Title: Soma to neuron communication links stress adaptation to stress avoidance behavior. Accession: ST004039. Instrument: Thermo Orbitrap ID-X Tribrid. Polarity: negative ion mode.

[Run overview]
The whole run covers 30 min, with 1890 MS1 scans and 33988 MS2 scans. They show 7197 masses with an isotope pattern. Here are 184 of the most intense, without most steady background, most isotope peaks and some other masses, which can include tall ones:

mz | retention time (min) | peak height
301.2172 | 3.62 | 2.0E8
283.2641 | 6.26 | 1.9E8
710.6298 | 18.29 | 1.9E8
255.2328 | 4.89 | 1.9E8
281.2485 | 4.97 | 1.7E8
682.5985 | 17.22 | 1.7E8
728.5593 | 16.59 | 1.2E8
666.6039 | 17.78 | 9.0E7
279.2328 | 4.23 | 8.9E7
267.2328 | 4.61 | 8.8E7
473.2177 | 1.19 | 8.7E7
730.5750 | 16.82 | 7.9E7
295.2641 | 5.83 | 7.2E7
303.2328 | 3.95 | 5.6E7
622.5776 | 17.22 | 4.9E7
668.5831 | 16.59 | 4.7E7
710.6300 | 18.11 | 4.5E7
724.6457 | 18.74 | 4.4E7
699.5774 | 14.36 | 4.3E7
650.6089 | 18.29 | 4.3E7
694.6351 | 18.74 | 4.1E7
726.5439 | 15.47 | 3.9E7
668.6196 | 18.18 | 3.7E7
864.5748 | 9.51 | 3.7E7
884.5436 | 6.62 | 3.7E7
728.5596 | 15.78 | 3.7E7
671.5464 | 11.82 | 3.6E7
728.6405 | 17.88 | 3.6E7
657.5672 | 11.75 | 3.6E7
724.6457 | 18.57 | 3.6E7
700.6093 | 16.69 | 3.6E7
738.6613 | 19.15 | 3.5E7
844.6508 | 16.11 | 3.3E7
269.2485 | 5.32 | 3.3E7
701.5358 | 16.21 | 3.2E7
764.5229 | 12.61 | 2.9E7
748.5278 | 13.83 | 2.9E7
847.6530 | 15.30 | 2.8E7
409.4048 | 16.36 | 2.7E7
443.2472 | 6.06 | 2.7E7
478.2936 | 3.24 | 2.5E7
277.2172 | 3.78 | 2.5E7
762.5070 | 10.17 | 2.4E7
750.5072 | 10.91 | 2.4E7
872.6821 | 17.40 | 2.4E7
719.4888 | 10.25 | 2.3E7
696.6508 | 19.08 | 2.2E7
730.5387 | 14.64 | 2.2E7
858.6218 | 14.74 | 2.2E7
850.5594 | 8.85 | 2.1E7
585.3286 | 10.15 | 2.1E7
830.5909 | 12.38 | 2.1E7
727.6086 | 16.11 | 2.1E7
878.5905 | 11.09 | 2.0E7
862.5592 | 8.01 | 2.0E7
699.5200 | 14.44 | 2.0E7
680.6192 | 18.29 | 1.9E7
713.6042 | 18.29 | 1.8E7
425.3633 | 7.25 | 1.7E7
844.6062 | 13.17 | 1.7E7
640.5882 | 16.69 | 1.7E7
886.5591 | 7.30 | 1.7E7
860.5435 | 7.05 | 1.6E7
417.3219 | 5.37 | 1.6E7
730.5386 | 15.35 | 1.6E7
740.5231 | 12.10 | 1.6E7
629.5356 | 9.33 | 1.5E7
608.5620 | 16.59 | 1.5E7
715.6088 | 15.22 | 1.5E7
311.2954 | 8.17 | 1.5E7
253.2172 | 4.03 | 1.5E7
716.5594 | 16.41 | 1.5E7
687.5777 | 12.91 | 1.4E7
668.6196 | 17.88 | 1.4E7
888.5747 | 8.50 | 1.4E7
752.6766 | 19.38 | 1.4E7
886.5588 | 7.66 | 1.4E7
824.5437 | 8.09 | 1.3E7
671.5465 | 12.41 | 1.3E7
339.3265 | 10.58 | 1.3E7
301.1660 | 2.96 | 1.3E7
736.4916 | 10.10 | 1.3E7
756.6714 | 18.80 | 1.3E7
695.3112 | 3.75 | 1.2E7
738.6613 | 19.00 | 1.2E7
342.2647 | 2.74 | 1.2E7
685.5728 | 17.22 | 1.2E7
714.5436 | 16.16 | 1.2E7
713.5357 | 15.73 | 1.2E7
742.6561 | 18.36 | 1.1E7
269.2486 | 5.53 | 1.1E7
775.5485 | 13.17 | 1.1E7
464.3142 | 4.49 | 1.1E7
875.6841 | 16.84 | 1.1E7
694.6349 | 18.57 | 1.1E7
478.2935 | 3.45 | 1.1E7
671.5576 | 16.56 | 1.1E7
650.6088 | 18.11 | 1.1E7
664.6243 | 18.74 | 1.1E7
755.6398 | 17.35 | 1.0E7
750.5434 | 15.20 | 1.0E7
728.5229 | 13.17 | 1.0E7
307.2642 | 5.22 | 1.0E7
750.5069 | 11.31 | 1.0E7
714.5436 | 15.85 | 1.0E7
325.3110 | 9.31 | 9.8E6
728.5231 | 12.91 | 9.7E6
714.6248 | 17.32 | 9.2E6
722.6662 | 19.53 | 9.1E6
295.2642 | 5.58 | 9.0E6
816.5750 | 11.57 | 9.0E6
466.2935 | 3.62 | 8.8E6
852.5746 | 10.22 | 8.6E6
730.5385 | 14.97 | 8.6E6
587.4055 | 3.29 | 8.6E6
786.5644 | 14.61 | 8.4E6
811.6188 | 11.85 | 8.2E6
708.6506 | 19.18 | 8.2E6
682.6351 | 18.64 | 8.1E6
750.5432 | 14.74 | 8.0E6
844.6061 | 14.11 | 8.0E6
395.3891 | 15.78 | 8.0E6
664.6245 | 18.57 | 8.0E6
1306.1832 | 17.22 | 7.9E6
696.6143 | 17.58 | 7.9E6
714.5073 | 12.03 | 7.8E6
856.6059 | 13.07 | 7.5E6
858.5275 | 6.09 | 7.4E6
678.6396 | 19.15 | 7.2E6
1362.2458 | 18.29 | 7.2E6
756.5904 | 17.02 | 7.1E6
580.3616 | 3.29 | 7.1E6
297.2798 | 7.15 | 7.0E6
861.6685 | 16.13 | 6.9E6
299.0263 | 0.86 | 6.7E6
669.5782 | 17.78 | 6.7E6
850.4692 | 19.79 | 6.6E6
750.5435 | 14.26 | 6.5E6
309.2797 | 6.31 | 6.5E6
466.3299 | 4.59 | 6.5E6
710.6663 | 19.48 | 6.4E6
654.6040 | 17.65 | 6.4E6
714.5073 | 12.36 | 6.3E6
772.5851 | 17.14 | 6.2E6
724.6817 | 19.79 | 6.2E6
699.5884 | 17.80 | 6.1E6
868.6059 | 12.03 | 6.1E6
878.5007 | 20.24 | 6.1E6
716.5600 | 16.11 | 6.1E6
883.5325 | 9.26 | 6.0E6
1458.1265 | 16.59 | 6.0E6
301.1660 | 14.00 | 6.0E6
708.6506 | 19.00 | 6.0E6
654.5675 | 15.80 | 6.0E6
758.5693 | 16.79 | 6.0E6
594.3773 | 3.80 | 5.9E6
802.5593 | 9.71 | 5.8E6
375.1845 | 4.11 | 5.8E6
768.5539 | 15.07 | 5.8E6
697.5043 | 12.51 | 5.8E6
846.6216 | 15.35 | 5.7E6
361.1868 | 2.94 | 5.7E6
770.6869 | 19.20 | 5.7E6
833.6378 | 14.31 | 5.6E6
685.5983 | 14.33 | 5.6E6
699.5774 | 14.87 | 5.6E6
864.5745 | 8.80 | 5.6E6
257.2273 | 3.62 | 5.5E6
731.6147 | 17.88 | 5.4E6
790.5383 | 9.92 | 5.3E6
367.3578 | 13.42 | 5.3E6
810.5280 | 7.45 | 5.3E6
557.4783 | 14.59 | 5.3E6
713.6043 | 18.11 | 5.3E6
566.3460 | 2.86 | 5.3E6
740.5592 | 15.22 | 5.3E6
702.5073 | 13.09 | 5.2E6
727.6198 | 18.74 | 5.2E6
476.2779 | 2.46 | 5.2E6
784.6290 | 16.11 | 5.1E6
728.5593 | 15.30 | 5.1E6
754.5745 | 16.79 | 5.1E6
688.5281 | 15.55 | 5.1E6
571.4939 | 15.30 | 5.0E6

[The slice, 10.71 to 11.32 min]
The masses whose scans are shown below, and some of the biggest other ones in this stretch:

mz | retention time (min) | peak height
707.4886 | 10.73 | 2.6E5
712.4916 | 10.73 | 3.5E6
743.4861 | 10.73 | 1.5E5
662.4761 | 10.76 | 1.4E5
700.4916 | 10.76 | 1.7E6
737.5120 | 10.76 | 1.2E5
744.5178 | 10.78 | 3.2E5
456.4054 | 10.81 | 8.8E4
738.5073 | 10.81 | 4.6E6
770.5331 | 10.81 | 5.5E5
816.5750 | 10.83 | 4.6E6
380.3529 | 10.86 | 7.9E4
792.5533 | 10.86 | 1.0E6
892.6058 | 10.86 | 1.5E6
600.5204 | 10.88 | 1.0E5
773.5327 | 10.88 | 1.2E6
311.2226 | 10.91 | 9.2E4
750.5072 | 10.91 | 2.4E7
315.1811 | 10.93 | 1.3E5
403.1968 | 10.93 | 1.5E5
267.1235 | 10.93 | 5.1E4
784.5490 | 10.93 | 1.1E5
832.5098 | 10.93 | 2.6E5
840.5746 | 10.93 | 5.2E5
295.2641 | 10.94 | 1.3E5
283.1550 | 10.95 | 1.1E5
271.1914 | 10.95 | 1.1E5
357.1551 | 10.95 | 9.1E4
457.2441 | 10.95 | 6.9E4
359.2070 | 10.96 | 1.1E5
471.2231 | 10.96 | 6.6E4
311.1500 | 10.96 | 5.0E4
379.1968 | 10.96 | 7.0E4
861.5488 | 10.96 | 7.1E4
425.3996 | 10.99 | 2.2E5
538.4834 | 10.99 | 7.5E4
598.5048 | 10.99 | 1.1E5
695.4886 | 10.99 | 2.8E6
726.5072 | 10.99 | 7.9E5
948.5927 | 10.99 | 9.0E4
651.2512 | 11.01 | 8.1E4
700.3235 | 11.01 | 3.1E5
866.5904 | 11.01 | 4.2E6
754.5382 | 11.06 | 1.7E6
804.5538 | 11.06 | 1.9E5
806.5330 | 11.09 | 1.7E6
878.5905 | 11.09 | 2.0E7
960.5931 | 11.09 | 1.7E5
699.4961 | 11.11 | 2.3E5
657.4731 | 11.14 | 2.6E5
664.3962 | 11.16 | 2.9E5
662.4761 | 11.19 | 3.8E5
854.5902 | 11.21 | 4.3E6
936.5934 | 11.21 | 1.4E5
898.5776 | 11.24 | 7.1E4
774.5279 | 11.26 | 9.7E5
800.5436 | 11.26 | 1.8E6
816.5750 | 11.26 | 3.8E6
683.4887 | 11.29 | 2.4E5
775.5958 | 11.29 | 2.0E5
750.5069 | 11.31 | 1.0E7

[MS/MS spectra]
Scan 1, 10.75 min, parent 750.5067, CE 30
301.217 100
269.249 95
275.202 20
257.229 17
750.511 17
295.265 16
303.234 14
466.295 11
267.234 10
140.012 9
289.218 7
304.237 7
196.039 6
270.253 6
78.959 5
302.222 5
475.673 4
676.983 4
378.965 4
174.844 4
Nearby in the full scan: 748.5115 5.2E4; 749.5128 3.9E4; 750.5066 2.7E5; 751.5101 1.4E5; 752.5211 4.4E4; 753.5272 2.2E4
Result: PE 17:0_20:5, C42H74NO8P, [M-H]-; phosphatidylethanolamine by its class-specific fragments.
Peaks: 78.959: O3P- | 140.012: C2H7NO4P- | 196.039: C5H11NO5P- | 269.249: C17H33O2- | 275.202: C18H27O2- | 289.218: C19H29O2- | 301.217: C20H29O2- | 303.234: C20H31O2- | 750.511: C42H73NO8P- precursor

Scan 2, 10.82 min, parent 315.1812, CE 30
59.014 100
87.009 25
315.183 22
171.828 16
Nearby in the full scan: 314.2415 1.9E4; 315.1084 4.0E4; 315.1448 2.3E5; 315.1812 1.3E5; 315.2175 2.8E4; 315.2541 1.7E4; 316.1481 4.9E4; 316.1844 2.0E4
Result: Tentative composition C16H27O6-. The spectrum may be mixed.
Peaks: 59.014: C2H3O2- | 87.009: C3H3O3- | 315.183: C16H27O6- precursor

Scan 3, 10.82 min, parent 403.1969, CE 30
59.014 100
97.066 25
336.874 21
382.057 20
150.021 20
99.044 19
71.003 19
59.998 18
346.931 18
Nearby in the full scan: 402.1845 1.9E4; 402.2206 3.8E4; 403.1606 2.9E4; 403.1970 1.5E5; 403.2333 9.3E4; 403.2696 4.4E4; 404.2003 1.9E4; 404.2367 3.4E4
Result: Ion formula C19H31O9-; adduct and structure open. A better scan would help confirm this. The spectrum may be mixed.
Peaks: 59.014: C2H3O2- | 97.066: C6H9O- | 99.044: C5H7O2-

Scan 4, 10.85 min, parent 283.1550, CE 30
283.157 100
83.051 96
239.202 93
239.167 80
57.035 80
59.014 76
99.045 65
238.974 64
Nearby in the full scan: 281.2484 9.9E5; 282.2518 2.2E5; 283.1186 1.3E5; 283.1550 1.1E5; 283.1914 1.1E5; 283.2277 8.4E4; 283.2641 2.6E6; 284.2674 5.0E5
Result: Ion formula C15H23O5-; adduct and structure open.
Peaks: 57.035: C3H5O- | 59.014: C2H3O2- | 83.051: C5H7O- | 99.045: C5H7O2- | 283.157: C15H23O5- precursor

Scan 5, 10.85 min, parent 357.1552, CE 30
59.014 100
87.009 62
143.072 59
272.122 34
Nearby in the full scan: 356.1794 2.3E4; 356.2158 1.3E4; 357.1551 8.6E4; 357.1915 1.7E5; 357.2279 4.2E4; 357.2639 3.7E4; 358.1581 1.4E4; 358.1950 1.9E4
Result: Ion formula C17H25O8-; adduct and structure open. A better scan would help confirm this. The spectrum may be mixed.
Peaks: 59.014: C2H3O2- | 87.009: C3H3O3- | 143.072: C7H11O3-

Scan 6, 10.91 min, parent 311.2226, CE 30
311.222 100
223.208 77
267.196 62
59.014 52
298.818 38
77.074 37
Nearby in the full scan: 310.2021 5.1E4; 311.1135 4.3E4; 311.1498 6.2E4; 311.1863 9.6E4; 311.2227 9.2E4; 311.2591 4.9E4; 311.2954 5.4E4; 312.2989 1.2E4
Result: Ion formula C18H31O4-; adduct and structure open. The spectrum may be mixed.

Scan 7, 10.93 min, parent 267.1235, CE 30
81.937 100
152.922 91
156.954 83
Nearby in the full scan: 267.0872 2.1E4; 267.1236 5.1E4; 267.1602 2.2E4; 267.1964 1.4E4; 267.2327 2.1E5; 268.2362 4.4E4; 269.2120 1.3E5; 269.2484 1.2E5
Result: Tentative composition C14H19O5-. This ion alone may not settle the call. The spectrum may be mixed.

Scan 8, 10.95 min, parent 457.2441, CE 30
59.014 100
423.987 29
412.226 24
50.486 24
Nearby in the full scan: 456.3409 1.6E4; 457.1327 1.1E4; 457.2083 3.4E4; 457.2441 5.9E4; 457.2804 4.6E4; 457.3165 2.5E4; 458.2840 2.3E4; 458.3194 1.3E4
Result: Tentative composition C23H37O9-. A better scan would help confirm this. The spectrum may be mixed.
Peaks: 59.014: C2H3O2-

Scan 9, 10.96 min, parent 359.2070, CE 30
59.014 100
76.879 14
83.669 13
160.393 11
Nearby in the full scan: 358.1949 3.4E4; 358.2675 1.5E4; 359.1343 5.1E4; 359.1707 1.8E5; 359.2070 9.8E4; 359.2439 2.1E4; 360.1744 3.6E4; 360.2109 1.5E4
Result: Ion formula C18H31O7-; adduct and structure open. A better scan would help confirm this. The spectrum may be mixed.
Peaks: 59.014: C2H3O2-

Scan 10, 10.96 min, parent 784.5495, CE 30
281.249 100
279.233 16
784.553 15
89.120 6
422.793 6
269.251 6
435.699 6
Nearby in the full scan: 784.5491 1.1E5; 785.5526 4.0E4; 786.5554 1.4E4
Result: Tentative composition C43H79NO9P-.
Chance of each structure for C43H80NO9P [M-H]-: CCCCCCCCC=CCCCCCCCC(=O)OCC(COP(=O)(O)OCCNC(C)=O)OC(=O)CCCCCCCC=CCCCCCCCC, p=0.23 | CCCCCCCCC=CCCCCCCCC(=O)OCC(COP(=O)(O)OCC(N)C(C)=O)OC(=O)CCCCCCCC=CCCCCCCCC, p=0.09 | not listed, p=0.68
Peaks: 279.233: C18H31O2- | 281.249: C18H33O2- | 784.553: C43H79NO9P- precursor

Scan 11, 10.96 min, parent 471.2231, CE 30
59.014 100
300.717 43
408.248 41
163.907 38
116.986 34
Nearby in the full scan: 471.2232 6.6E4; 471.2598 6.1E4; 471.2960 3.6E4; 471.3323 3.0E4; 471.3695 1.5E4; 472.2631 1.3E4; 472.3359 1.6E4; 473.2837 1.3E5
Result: Tentative composition C23H35O10-. This ion alone may not settle the call. Much of the strong signal is not assigned to this ion. The spectrum may be mixed.

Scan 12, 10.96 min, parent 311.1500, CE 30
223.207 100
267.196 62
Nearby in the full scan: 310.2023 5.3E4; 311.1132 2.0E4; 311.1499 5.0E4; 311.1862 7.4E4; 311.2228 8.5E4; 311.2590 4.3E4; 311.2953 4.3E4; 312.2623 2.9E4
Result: Tentative composition C16H23O6-. This ion alone may not settle the call. The spectrum may be mixed.

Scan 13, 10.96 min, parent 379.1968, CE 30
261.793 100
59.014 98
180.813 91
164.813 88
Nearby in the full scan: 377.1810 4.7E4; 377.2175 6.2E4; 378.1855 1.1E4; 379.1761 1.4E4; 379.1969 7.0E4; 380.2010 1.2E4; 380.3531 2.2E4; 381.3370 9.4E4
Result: Tentative composition C17H31O9-. Much of the strong signal is not assigned to this ion.

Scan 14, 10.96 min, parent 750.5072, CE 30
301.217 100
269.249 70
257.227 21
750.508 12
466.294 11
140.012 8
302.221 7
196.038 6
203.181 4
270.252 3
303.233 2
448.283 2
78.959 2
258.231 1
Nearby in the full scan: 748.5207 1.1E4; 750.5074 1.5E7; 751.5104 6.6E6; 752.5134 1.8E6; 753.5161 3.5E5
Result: Fragments are those of a phosphatidylethanolamine. Mass fits PE 17:0_20:5, C42H74NO8P, as [M-H]-. Chain lengths come from the fragments; sn-positions and double-bond positions are open.
Peaks: 140.012: C2H7NO4P- | 196.038: C5H11NO5P- | 257.227: C19H29- | 269.249: C17H33O2- | 301.217: C20H29O2- | 466.294: C22H45NO7P- | 750.508: C42H73NO8P- precursor

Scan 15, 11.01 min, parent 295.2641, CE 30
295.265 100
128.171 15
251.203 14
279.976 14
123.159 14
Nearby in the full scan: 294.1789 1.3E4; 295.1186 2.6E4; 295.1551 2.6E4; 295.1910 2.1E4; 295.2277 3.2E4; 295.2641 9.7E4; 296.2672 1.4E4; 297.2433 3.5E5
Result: Ion formula C19H35O2-; adduct and structure open. May be an in-source fragment. The spectrum may be mixed.

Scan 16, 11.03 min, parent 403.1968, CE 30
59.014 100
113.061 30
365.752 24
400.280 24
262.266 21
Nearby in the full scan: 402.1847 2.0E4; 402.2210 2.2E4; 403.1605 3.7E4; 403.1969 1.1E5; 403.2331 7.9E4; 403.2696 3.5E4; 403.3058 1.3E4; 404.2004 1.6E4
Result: Tentative composition C19H31O9-. The spectrum may be mixed.
Peaks: 59.014: C2H3O2- | 113.061: C6H9O2-

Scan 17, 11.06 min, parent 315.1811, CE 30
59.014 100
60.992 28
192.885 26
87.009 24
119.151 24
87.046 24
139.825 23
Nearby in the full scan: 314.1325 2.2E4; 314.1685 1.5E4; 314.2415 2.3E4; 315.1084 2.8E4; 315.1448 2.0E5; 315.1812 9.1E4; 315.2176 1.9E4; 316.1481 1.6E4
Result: Ion formula C16H27O6-; adduct and structure open.
Peaks: 59.014: C2H3O2- | 60.992: CHO3- | 87.009: C3H3O3- | 87.046: C4H7O2-

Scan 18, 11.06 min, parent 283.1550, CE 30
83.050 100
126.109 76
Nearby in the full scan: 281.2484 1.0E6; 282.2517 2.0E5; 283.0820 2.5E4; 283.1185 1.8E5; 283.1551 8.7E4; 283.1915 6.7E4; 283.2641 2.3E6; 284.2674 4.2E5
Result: Ion formula C15H23O5-; adduct and structure open. A better scan would help confirm this. The spectrum may be mixed.
Peaks: 83.050: C5H7O-

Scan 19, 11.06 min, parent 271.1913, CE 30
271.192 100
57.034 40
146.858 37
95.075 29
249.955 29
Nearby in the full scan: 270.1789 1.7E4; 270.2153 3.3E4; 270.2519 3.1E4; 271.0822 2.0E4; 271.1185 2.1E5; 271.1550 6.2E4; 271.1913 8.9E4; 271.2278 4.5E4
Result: Tentative composition C15H27O4-. The spectrum may be mixed.

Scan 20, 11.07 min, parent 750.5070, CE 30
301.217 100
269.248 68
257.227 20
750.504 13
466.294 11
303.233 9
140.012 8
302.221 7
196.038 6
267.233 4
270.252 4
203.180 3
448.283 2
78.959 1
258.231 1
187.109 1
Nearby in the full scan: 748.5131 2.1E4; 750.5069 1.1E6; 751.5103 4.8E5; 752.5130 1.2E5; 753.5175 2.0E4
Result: [M-H]- of PE 17:0_20:5, C42H74NO8P (rule-based lipid annotation).
Peaks: 140.012: C2H7NO4P- | 196.038: C5H11NO5P- | 257.227: C19H29- | 267.233: C17H31O2- | 269.248: C17H33O2- | 301.217: C20H29O2- | 303.233: C20H31O2- | 466.294: C22H45NO7P- | 750.504: C42H73NO8P- precursor

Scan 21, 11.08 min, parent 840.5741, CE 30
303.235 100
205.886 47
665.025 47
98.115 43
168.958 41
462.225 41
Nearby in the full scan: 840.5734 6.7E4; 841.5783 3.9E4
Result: Tentative composition C46H83NO10P-.

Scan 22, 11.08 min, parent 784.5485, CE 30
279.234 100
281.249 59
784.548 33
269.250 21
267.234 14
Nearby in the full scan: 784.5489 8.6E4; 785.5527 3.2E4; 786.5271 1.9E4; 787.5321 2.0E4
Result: Tentative composition C43H79NO9P-. Likely class: Glycerophospholipids.
Peaks: 281.249: C18H33O2- | 784.548: C43H79NO9P- precursor

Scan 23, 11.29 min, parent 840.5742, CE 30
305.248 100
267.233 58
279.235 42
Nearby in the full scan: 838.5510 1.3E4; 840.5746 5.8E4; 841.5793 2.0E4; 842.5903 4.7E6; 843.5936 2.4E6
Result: Tentative composition C46H83NO10P-.
Peaks: 267.233: C17H31O2- | 305.248: C20H33O2-

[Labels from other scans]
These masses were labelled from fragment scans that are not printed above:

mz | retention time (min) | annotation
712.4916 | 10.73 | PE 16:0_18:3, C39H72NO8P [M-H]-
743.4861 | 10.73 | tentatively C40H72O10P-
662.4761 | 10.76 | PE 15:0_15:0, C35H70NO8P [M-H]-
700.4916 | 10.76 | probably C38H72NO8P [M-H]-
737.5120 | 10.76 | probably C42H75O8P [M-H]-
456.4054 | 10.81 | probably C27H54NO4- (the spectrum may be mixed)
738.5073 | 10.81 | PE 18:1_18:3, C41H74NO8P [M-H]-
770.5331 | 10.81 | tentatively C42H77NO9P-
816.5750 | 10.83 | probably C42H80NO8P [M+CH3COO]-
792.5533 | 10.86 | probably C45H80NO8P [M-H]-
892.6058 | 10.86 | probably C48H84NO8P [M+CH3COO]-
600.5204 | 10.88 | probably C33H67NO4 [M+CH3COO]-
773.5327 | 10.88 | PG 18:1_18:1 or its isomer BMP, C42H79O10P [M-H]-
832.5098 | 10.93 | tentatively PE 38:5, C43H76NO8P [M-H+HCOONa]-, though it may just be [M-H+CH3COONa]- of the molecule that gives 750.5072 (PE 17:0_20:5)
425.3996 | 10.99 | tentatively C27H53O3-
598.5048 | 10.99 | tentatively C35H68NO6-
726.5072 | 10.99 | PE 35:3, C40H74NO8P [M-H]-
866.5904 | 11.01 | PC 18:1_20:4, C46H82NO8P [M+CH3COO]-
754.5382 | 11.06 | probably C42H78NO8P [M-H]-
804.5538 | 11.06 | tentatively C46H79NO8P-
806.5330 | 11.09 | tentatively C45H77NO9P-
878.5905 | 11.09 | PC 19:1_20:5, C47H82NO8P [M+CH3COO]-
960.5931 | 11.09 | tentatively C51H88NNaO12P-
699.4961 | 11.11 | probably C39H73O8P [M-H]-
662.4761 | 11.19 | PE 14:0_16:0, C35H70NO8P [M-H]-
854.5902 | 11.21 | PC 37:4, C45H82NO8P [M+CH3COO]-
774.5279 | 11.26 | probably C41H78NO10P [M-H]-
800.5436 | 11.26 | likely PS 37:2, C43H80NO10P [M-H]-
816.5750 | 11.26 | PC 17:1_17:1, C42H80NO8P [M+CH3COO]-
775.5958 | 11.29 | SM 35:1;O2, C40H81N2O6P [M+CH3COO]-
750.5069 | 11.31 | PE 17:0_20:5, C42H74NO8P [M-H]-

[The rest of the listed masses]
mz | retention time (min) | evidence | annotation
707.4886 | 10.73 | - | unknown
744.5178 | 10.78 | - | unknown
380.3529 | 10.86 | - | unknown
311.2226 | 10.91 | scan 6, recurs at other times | probably C18H31O4- (the spectrum may be mixed) (perhaps background, or a peak's tail)
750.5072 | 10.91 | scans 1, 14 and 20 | PE 17:0_20:5, C42H74NO8P [M-H]-
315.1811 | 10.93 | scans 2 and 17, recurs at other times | tentatively C16H27O6- (the spectrum may be mixed) (perhaps background, or a peak's tail)
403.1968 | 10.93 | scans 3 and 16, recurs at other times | probably C19H31O9- (the spectrum may be mixed) (perhaps background, or a peak's tail)
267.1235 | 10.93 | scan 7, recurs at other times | tentatively C14H19O5- (the spectrum may be mixed) (perhaps background, or a peak's tail)
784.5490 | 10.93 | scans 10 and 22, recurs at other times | tentatively C43H79NO9P- (perhaps background, or a peak's tail)
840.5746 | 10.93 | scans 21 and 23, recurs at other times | tentatively C46H83NO10P- (perhaps background, or a peak's tail)
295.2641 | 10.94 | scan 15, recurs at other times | probably C19H35O2- (the spectrum may be mixed) (perhaps background, or a peak's tail)
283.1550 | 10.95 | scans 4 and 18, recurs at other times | C15H23O5- (perhaps background, or a peak's tail)
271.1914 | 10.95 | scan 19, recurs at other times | tentatively C15H27O4- (the spectrum may be mixed) (perhaps background, or a peak's tail)
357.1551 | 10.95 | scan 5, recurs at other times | probably C17H25O8- (the spectrum may be mixed) (perhaps background, or a peak's tail)
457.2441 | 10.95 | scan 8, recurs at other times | tentatively C23H37O9- (the spectrum may be mixed) (perhaps background, or a peak's tail)
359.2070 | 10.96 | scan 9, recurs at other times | probably C18H31O7- (the spectrum may be mixed) (perhaps background, or a peak's tail)
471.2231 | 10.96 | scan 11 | tentatively C23H35O10- (the spectrum may be mixed)
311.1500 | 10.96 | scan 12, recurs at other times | tentatively C16H23O6- (the spectrum may be mixed) (perhaps background, or a peak's tail)
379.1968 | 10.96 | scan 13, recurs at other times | tentatively C17H31O9- (the spectrum may be mixed) (perhaps background, or a peak's tail)
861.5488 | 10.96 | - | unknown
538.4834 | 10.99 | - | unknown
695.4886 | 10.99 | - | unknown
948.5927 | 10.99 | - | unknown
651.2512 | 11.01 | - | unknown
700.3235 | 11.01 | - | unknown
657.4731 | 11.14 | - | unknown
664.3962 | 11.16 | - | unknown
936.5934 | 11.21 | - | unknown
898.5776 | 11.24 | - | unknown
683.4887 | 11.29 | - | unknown